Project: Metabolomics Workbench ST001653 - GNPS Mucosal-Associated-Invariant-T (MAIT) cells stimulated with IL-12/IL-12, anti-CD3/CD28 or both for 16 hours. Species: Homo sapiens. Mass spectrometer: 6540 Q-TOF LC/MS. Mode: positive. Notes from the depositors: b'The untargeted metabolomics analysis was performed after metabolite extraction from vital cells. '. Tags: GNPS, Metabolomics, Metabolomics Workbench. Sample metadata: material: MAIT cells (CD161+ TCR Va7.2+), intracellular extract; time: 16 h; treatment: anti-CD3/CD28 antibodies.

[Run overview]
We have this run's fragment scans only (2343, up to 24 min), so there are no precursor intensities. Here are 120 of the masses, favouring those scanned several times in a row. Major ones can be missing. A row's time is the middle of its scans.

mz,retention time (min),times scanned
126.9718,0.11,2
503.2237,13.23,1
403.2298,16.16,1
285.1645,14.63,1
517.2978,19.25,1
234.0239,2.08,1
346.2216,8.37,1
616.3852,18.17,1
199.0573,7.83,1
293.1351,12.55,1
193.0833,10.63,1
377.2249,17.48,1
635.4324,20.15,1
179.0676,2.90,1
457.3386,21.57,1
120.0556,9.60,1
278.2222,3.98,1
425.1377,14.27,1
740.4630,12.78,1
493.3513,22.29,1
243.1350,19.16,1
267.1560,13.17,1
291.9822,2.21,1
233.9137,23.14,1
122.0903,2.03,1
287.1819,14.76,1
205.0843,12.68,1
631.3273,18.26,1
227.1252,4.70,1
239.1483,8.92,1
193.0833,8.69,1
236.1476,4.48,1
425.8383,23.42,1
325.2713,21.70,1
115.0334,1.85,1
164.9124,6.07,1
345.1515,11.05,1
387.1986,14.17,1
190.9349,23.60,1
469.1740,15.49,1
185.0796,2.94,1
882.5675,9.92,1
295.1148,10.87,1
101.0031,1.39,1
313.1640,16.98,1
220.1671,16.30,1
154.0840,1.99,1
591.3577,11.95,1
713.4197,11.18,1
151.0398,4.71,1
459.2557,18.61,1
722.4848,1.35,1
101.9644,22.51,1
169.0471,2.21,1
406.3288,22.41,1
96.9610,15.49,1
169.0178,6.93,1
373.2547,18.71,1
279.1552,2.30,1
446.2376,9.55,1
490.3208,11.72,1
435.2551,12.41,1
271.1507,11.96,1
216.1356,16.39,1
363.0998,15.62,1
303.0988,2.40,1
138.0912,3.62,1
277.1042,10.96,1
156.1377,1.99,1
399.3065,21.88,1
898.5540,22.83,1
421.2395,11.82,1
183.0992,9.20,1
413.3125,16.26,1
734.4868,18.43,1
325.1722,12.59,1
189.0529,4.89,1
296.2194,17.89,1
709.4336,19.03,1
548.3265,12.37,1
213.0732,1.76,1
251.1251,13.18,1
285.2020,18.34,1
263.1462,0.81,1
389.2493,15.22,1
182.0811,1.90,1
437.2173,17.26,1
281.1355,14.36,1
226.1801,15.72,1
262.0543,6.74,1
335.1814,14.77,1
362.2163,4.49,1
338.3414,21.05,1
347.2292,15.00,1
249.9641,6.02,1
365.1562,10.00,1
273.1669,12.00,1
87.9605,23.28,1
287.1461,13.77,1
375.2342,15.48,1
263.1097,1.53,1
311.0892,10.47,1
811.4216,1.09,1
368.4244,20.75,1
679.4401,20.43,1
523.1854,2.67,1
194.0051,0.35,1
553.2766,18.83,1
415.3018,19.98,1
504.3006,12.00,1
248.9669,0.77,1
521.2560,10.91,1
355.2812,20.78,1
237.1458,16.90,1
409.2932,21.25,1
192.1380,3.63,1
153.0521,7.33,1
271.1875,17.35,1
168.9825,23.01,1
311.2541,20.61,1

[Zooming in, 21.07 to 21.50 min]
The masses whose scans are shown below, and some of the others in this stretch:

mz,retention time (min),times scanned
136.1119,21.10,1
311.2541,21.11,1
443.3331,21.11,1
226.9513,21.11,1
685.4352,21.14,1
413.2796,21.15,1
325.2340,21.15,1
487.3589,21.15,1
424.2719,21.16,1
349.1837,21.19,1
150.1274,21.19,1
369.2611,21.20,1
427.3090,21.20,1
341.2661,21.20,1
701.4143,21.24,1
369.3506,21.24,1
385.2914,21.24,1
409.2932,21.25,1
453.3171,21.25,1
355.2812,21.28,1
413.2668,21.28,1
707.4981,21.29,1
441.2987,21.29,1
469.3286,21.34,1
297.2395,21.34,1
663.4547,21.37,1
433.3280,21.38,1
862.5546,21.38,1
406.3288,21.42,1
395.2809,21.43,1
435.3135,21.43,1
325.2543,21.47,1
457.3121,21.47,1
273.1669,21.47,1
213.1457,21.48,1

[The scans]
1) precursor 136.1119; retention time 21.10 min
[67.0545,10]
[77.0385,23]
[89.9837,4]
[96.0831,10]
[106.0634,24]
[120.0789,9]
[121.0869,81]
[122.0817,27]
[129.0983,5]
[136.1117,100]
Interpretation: Composition C9H14N+; not identified further. This scan alone may not settle the call. Much of the strong signal is not assigned to this ion.

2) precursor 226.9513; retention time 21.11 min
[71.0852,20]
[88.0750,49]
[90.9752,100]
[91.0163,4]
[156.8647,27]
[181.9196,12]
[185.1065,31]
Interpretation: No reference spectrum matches. Formula: undetermined.

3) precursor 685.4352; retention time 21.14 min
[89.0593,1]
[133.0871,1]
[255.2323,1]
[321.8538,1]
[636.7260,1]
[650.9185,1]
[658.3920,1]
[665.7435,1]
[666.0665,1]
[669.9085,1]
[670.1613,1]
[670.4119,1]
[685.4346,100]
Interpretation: Tentative composition C42H63NaO4P+. Another ion of the same compound would help confirm this.

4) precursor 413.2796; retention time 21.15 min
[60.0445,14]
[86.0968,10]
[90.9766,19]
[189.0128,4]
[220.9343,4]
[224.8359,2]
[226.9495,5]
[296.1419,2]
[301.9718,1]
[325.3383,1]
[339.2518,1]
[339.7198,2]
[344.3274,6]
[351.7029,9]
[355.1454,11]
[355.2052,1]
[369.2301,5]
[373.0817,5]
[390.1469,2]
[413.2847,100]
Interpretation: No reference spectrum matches. Formula: undetermined. Low-mass fragments fit 86.0968 C5H12N+, 60.0445 C2H6NO+.

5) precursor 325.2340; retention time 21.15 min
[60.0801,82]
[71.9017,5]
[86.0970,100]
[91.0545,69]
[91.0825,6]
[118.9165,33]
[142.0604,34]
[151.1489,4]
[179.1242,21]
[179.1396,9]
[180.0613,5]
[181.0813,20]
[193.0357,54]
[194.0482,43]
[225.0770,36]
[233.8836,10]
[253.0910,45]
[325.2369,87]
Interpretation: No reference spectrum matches. Formula: undetermined. Low-mass fragments fit 142.0604 C5H8N3O2+, 91.0545 C7H7+, 86.0970 C5H12N+, 60.0801 C3H10N+.

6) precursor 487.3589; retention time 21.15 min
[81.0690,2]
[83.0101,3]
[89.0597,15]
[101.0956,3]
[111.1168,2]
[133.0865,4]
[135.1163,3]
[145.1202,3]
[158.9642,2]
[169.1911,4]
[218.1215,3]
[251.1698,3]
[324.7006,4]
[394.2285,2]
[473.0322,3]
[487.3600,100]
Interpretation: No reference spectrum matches. Formula: undetermined. Low-mass fragments fit 135.1163 C10H15+, 133.0865 C6H13O3+, 111.1168 C8H15+, 89.0597 C4H9O2+, 81.0690 C6H9+.

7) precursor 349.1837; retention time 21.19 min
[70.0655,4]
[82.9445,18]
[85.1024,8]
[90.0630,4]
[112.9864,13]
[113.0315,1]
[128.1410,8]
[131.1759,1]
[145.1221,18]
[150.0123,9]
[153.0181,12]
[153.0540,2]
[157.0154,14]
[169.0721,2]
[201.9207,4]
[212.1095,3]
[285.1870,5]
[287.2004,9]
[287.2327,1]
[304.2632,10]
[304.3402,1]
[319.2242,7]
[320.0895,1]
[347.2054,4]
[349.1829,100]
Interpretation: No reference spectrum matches. Formula: undetermined. Low-mass fragments fit 145.1221 C8H17O2+, 70.0655 C4H8N+.

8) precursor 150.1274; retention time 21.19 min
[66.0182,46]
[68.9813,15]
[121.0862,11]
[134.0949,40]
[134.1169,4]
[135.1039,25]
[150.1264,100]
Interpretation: Composition C10H16N+; not identified further. This scan alone may not settle the call.

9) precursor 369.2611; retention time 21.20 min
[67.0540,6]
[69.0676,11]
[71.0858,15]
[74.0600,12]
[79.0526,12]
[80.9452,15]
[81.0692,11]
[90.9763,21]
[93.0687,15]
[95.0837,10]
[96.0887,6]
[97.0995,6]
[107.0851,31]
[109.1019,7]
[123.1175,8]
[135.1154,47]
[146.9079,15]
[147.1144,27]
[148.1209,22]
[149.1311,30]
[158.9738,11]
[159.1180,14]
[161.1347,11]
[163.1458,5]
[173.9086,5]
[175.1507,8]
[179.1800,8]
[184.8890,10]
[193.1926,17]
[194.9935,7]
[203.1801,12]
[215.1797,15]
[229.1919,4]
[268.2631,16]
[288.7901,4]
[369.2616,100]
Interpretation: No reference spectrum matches. Formula: undetermined. Low-mass fragments fit 107.0851 C8H11+, 93.0687 C7H9+, 81.0692 C6H9+, 74.0600 C3H8NO+, 71.0858 C5H11+, 67.0540 C5H7+.

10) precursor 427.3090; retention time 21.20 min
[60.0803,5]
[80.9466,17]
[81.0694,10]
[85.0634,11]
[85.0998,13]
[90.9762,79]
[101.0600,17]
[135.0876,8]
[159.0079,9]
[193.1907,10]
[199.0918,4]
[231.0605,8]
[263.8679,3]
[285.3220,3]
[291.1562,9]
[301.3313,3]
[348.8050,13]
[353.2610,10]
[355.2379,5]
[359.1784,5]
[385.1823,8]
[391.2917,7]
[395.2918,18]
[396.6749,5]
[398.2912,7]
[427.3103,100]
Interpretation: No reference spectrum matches. Formula: undetermined. Low-mass fragments fit 101.0600 C5H9O2+, 81.0694 C6H9+, 60.0803 C3H10N+.

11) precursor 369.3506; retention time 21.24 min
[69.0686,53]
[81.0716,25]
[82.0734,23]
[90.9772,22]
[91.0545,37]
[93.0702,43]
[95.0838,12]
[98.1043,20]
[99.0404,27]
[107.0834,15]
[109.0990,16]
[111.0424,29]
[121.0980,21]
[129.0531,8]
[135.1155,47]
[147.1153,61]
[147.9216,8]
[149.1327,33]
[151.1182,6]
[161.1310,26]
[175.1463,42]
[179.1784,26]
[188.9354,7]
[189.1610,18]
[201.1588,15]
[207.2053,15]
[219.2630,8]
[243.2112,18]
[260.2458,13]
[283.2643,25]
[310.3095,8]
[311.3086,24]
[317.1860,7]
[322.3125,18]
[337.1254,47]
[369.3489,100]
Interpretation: Tentative composition C27H45+.

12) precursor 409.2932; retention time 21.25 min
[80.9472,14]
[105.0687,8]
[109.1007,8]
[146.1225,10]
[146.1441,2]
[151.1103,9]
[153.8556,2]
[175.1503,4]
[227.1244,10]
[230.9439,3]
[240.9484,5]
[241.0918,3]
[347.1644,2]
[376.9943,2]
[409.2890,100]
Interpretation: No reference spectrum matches. Formula: undetermined. Low-mass fragments fit 109.1007 C8H13+, 105.0687 C8H9+.

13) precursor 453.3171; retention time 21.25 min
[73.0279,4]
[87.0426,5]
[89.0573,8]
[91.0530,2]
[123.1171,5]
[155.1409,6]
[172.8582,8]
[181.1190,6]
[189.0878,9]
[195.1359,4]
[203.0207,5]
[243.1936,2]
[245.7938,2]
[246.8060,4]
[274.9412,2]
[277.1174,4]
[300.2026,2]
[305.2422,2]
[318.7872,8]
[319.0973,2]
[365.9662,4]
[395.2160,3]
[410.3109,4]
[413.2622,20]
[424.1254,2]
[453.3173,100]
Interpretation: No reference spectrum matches. Formula: undetermined. Mass differences fit HNCO to 410.3109. Low-mass fragments fit 123.1171 C9H15+, 73.0279 C3H5O2+.

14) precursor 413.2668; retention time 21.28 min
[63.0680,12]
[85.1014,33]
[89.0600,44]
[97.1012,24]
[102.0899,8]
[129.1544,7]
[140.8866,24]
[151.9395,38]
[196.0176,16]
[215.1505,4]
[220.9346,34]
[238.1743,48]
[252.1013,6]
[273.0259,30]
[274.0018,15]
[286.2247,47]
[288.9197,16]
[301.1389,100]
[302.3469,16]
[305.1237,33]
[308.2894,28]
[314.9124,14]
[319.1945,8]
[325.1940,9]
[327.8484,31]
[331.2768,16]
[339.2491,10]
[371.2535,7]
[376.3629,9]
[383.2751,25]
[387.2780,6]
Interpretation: Tentative composition C24H38NaO4+.

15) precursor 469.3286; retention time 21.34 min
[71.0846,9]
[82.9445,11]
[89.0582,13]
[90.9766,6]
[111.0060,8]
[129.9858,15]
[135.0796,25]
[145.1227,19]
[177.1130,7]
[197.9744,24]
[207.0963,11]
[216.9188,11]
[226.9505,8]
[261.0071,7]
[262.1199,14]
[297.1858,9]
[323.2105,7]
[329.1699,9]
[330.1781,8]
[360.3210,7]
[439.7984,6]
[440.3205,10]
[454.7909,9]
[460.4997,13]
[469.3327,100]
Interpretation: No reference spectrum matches. Formula: undetermined. Low-mass fragments fit 145.1227 C8H17O2+, 71.0846 C5H11+.

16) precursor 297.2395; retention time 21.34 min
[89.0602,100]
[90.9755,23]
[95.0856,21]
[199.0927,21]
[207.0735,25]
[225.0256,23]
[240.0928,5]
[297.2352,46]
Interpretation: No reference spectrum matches. Formula: undetermined. Low-mass fragments fit 95.0856 C7H11+, 89.0602 C4H9O2+.

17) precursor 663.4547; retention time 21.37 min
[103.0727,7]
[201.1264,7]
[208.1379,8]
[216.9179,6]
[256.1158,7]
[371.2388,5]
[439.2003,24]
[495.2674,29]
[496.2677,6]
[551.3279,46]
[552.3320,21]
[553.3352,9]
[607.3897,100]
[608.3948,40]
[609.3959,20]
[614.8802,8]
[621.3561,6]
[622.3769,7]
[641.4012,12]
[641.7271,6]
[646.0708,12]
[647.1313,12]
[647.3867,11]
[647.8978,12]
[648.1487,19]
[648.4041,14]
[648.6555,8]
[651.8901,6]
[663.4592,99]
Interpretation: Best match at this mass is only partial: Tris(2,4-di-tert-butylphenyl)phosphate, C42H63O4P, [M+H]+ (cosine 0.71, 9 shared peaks). Candidate ion formulas, none certain: C42H64O4P+, score 0.24. Mass differences fit C4H8 to 607.3897.

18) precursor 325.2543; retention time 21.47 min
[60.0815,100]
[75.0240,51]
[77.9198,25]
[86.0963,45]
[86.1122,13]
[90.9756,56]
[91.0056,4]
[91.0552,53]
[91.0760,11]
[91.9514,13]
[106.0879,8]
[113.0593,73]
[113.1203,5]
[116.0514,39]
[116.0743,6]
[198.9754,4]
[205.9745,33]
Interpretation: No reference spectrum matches. Formula: undetermined. Low-mass fragments fit 91.0760 C4H11O2+, 86.0963 C5H12N+, 60.0815 C3H10N+.

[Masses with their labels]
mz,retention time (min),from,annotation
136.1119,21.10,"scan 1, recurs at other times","probably C9H14N+ (the spectrum may be mixed) (perhaps background, or a peak's tail)"
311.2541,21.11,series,"likely a PEG-type polymer or detergent, one of a series 44.026 Da apart in neutral mass"
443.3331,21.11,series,"likely a PEG-type polymer or detergent, one of a series 44.026 Da apart in neutral mass"
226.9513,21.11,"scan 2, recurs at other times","unlabelled (perhaps background, or a peak's tail)"
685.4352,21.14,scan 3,tentatively C42H63NaO4P+
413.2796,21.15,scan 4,unlabelled
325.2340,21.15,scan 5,unlabelled
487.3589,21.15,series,"likely a PEG-type polymer or detergent, one of a series 44.026 Da apart in neutral mass"
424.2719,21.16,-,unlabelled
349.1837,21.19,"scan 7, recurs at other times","unlabelled (perhaps background, or a peak's tail)"
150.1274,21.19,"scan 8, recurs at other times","probably C10H16N+ (perhaps background, or a peak's tail)"
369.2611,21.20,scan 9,unlabelled
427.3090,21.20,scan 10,unlabelled
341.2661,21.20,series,"likely a PEG-type polymer or detergent, one of a series 44.026 Da apart in neutral mass"
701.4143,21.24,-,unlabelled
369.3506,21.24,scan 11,tentatively C27H45+
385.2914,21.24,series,"likely a PEG-type polymer or detergent, one of a series 44.026 Da apart in neutral mass"
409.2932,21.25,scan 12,unlabelled
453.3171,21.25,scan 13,unlabelled
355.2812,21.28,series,"likely a PEG-type polymer or detergent, one of a series 44.026 Da apart in neutral mass"
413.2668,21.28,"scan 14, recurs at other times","tentatively C24H38NaO4+ (perhaps background, or a peak's tail)"
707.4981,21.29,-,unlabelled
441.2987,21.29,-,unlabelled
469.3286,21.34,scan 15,unlabelled
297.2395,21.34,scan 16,unlabelled
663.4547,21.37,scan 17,unlabelled
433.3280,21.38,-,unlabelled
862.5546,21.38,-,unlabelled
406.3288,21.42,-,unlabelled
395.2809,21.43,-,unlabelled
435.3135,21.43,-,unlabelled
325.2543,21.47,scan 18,unlabelled
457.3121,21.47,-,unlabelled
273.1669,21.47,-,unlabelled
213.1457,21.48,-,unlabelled